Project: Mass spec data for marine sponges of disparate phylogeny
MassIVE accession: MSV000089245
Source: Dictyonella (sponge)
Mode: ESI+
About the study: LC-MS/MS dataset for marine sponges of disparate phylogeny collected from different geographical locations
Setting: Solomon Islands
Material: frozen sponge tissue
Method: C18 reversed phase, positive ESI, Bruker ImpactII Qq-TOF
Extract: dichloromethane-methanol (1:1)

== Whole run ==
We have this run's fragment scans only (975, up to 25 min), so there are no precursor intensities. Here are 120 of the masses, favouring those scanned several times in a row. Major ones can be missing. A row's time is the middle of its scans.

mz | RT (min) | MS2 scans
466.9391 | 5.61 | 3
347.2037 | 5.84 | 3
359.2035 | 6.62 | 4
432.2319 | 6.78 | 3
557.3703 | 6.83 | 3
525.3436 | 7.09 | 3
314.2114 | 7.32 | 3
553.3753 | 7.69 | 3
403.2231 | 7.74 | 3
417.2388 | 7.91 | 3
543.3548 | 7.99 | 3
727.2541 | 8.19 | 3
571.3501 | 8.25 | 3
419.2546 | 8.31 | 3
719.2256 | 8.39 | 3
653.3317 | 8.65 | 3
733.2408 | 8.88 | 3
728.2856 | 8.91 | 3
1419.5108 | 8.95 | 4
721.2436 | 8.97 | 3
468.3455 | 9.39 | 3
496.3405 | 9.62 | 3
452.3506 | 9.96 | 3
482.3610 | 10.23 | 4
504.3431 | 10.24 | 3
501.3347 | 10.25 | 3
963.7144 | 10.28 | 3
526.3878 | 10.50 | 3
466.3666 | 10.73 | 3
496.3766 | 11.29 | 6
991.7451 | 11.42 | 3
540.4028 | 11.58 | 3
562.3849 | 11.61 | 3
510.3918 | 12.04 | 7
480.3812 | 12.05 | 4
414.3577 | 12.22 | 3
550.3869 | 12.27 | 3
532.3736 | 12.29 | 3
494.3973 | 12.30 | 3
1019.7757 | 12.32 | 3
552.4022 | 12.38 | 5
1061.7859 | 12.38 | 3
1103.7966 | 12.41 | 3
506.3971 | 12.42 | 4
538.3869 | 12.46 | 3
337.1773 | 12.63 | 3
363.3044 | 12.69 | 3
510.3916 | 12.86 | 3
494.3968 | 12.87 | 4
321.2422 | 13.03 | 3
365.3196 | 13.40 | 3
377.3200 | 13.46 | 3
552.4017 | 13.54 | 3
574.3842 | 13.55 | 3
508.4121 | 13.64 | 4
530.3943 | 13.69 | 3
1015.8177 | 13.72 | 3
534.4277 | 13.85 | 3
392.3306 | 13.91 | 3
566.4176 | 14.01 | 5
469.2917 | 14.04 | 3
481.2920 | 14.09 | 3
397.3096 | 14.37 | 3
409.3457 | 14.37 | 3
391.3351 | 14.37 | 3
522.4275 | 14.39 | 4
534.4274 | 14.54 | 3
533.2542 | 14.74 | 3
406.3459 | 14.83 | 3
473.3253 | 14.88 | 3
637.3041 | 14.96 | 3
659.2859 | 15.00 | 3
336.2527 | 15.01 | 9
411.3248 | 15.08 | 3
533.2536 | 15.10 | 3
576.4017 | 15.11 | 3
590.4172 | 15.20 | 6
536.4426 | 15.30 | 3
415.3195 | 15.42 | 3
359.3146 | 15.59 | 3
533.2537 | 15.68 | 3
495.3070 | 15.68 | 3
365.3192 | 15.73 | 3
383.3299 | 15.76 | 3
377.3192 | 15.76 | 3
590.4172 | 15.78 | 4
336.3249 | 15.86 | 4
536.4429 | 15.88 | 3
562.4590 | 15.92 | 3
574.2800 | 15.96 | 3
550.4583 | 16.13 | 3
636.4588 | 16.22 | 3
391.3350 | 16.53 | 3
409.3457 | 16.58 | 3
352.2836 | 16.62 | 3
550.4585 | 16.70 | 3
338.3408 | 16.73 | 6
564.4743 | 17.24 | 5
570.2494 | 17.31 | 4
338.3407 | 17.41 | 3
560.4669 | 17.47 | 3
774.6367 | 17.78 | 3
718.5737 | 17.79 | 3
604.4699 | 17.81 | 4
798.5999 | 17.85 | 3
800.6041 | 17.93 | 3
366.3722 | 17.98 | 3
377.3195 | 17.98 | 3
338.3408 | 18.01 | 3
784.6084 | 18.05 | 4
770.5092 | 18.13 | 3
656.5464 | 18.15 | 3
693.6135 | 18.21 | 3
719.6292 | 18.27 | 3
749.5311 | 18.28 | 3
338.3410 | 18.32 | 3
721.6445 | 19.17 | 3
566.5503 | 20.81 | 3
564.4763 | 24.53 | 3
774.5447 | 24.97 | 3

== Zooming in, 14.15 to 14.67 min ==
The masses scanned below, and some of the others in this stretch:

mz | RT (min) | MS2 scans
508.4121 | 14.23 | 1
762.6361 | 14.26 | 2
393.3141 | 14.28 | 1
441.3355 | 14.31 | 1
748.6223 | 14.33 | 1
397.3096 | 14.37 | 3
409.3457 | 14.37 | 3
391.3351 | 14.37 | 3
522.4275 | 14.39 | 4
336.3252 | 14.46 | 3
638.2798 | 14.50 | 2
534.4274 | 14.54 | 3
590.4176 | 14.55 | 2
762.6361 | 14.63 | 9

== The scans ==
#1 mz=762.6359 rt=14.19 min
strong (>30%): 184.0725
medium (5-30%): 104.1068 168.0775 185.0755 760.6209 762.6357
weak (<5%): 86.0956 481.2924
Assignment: [M+H]+ of PC O-35:0, C43H88NO7P (rule-based lipid annotation).
Peak formulas, by exact mass:
m/z 762.6357 precursor
m/z 168.0775 C5H15NO3P+
m/z 104.1068 C5H14NO+
m/z 86.0956 C5H12N+

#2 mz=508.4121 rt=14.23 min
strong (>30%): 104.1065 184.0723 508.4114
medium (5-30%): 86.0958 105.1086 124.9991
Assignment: The ion is C27H59NO5P+. Confidence 0.98.
Peak formulas, by exact mass:
m/z 508.4114 precursor
m/z 124.9991 C2H6O4P+
m/z 104.1065 C5H14NO+
m/z 86.0958 C5H12N+

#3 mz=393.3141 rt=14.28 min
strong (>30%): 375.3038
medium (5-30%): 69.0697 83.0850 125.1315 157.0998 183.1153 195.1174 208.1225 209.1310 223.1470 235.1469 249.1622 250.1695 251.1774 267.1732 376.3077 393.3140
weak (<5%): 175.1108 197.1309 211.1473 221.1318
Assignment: The ion is C28H41O+. Confidence 0.97.
Peak formulas, by exact mass:
m/z 393.3140 precursor
m/z 375.3038 C28H39+
m/z 267.1732 C19H23O+
m/z 251.1774 C19H23+
m/z 250.1695 C19H22+•
m/z 249.1622 C19H21+
m/z 235.1469 C18H19+
m/z 223.1470 C17H19+
m/z 221.1318 C17H17+
m/z 211.1473 C16H19+
m/z 209.1310 C16H17+
m/z 197.1309 C15H17+
m/z 183.1153 C14H15+
m/z 175.1108 C12H15O+
m/z 157.0998 C12H13+
m/z 125.1315 C9H17+
m/z 83.0850 C6H11+
m/z 69.0697 C5H9+

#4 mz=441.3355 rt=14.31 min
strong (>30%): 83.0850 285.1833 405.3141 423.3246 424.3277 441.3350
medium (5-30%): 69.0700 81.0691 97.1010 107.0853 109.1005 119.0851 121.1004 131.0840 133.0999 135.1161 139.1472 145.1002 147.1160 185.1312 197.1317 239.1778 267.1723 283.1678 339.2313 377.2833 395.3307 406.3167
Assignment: The ion is C29H45O3+. Confidence 0.99. Likely class: Steroids and steroid derivatives.
Peak formulas, by exact mass:
m/z 441.3350 precursor
m/z 423.3246 C29H43O2+
m/z 405.3141 C29H41O+
m/z 395.3307 C28H43O+
m/z 377.2833 C27H37O+
m/z 339.2313 C23H31O2+
m/z 285.1833 C19H25O2+
m/z 283.1678 C19H23O2+
m/z 267.1723 C19H23O+
m/z 239.1778 C18H23+
m/z 197.1317 C15H17+
m/z 185.1312 C14H17+
m/z 147.1160 C11H15+
m/z 145.1002 C11H13+
m/z 139.1472 C10H19+
m/z 135.1161 C10H15+
m/z 133.0999 C10H13+
m/z 121.1004 C9H13+
m/z 119.0851 C9H11+
m/z 109.1005 C8H13+
m/z 107.0853 C8H11+
m/z 97.1010 C7H13+
m/z 83.0850 C6H11+
m/z 81.0691 C6H9+
m/z 69.0700 C5H9+

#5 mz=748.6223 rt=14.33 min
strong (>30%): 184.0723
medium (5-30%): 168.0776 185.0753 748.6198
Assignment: Level 3: PC O-34:0 | C42H86NO7P | [M+H]+.
Peak formulas, by exact mass:
m/z 748.6198 precursor
m/z 168.0776 C5H15NO3P+

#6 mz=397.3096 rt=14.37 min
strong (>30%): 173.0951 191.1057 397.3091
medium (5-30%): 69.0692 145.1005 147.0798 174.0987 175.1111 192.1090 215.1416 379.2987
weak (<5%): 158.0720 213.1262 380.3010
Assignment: C27H41O2+; most likely C27H40O2 as [M+H]+. No structure assigned. Confidence 0.86. Likely class: Steroids and steroid derivatives.
Peak formulas, by exact mass:
m/z 397.3091 precursor
m/z 379.2987 C27H39O+
m/z 215.1416 C15H19O+
m/z 213.1262 C15H17O+
m/z 191.1057 C12H15O2+
m/z 175.1111 C12H15O+
m/z 173.0951 C12H13O+
m/z 147.0798 C10H11O+
m/z 145.1005 C11H13+
m/z 69.0692 C5H9+
Structure candidates for C27H40O2 [M+H]+, most likely first:
CC(C)=CCCC(C)C1CCC2C3=C(CCC21C)C1(C)CCC(O)CC1=CC3=O (in silico), p=0.13
something else, p=0.87

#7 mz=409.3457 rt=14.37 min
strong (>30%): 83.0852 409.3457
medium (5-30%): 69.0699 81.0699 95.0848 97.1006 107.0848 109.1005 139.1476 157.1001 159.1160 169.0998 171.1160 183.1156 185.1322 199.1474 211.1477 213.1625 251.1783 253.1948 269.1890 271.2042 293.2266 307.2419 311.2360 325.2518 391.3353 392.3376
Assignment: The ion is C29H45O+. Confidence 0.99. Likely class: Steroids and steroid derivatives.
Peak formulas, by exact mass:
m/z 409.3457 precursor
m/z 391.3353 C29H43+
m/z 325.2518 C23H33O+
m/z 311.2360 C22H31O+
m/z 307.2419 C23H31+
m/z 293.2266 C22H29+
m/z 271.2042 C19H27O+
m/z 269.1890 C19H25O+
m/z 253.1948 C19H25+
m/z 251.1783 C19H23+
m/z 213.1625 C16H21+
m/z 211.1477 C16H19+
m/z 199.1474 C15H19+
m/z 185.1322 C14H17+
m/z 183.1156 C14H15+
m/z 171.1160 C13H15+
m/z 169.0998 C13H13+
m/z 159.1160 C12H15+
m/z 157.1001 C12H13+
m/z 139.1476 C10H19+
m/z 109.1005 C8H13+
m/z 107.0848 C8H11+
m/z 97.1006 C7H13+
m/z 95.0848 C7H11+
m/z 83.0852 C6H11+
m/z 81.0699 C6H9+
m/z 69.0699 C5H9+

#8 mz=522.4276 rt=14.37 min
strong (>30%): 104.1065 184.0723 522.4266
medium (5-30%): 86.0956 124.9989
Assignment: The ion is C28H61NO5P+. Confidence 0.99. Likely class: Glycerophospholipids.
Peak formulas, by exact mass:
m/z 522.4266 precursor
m/z 124.9989 C2H6O4P+
m/z 104.1065 C5H14NO+
m/z 86.0956 C5H12N+

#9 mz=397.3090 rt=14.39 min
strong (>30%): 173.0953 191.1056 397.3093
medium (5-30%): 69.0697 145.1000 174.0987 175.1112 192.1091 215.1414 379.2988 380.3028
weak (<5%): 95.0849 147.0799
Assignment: C27H41O2+; most likely C27H40O2 as [M+H]+. No structure assigned. Confidence 0.86. Likely class: Steroids and steroid derivatives.
Peak formulas, by exact mass:
m/z 397.3093 precursor
m/z 379.2988 C27H39O+
m/z 215.1414 C15H19O+
m/z 191.1056 C12H15O2+
m/z 175.1112 C12H15O+
m/z 173.0953 C12H13O+
m/z 147.0799 C10H11O+
m/z 145.1000 C11H13+
m/z 95.0849 C7H11+
m/z 69.0697 C5H9+
Structure candidates for C27H40O2 [M+H]+, most likely first:
CC(C)=CCCC(C)C1CCC2C3=C(CCC21C)C1(C)CCC(O)CC1=CC3=O (in silico), p=0.13
something else, p=0.87

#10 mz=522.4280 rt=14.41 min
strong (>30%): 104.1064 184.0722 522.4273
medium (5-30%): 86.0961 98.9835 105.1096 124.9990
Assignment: The ion is C28H61NO5P+. Confidence 0.99. Likely class: Glycerophospholipids.
Peak formulas, by exact mass:
m/z 522.4273 precursor
m/z 124.9990 C2H6O4P+
m/z 104.1064 C5H14NO+
m/z 98.9835 H4O4P+
m/z 86.0961 C5H12N+

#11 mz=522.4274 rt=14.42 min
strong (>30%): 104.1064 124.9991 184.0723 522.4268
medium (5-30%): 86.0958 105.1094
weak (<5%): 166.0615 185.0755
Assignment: The ion is C28H61NO5P+. Confidence 0.99. Likely class: Glycerophospholipids.
Peak formulas, by exact mass:
m/z 522.4268 precursor
m/z 166.0615 C5H13NO3P+
m/z 124.9991 C2H6O4P+
m/z 104.1064 C5H14NO+
m/z 86.0958 C5H12N+

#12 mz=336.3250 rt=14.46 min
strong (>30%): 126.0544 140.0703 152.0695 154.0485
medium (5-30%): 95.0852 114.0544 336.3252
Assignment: By mass alone: 114.0544 C5H8NO2+, 95.0852 C7H11+. No confident formula. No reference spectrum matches.

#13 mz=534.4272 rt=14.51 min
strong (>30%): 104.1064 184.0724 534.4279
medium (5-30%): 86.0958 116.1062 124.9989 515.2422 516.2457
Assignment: The ion is C29H61NO5P+. Confidence 0.96.
Peak formulas, by exact mass:
m/z 534.4279 precursor
m/z 124.9989 C2H6O4P+
m/z 116.1062 C6H14NO+
m/z 104.1064 C5H14NO+
m/z 86.0958 C5H12N+

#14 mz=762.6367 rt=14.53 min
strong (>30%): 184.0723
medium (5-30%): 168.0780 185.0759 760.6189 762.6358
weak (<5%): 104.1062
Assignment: [M+H]+ of PC O-35:0, C43H88NO7P (rule-based lipid annotation).
Peak formulas, by exact mass:
m/z 762.6358 precursor
m/z 168.0780 C5H15NO3P+
m/z 104.1062 C5H14NO+

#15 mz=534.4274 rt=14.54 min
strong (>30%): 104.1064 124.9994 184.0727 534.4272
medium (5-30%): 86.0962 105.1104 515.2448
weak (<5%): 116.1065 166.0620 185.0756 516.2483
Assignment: The ion is C29H61NO5P+. Confidence 0.96.
Peak formulas, by exact mass:
m/z 534.4272 precursor
m/z 166.0620 C5H13NO3P+
m/z 124.9994 C2H6O4P+
m/z 116.1065 C6H14NO+
m/z 104.1064 C5H14NO+
m/z 86.0962 C5H12N+

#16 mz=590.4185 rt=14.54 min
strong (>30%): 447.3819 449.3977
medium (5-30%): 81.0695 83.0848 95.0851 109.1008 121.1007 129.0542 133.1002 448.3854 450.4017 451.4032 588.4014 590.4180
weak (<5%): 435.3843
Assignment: The ion is C31H61NO7P+. Confidence 0.95. Likely class: Glycerophospholipids.
Peak formulas, by exact mass:
m/z 590.4180 precursor
m/z 449.3977 C29H53O3+
m/z 447.3819 C29H51O3+
m/z 435.3843 C28H51O3+
m/z 133.1002 C10H13+
m/z 129.0542 C6H9O3+
m/z 121.1007 C9H13+
m/z 109.1008 C8H13+
m/z 95.0851 C7H11+
m/z 83.0848 C6H11+
m/z 81.0695 C6H9+

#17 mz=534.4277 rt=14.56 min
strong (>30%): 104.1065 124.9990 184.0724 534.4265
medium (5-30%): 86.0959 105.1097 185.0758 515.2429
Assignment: The ion is C29H61NO5P+. Confidence 0.96.
Peak formulas, by exact mass:
m/z 534.4265 precursor
m/z 124.9990 C2H6O4P+
m/z 104.1065 C5H14NO+
m/z 86.0959 C5H12N+

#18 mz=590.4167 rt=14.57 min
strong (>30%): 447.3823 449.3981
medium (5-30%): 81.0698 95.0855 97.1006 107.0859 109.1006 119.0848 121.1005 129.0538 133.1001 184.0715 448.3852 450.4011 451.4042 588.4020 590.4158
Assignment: The ion is C31H61NO7P+. Confidence 0.95. Likely class: Glycerophospholipids.
Peak formulas, by exact mass:
m/z 590.4158 precursor
m/z 449.3981 C29H53O3+
m/z 447.3823 C29H51O3+
m/z 133.1001 C10H13+
m/z 129.0538 C6H9O3+
m/z 121.1005 C9H13+
m/z 119.0848 C9H11+
m/z 109.1006 C8H13+
m/z 107.0859 C8H11+
m/z 97.1006 C7H13+
m/z 95.0855 C7H11+
m/z 81.0698 C6H9+

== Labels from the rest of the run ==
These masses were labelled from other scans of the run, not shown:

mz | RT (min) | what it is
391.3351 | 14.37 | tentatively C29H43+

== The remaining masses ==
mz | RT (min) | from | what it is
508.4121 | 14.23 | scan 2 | C27H59NO5P+
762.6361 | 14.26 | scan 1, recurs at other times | PC O-35:0, C43H88NO7P [M+H]+ (perhaps background, or a peak's tail)
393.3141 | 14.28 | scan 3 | C28H41O+
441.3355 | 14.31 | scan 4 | C29H45O3+
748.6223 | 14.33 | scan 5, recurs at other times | PC O-34:0, C42H86NO7P [M+H]+ (perhaps background, or a peak's tail)
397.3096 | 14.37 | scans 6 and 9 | probably C27H40O2 [M+H]+
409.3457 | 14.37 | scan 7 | C29H45O+
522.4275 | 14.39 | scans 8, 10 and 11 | C28H61NO5P+
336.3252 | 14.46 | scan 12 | no label
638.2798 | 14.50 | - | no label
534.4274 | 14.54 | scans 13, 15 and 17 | C29H61NO5P+
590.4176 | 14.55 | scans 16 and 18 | C31H61NO7P+
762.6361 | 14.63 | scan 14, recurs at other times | PC O-35:0, C43H88NO7P [M+H]+ (perhaps background, or a peak's tail)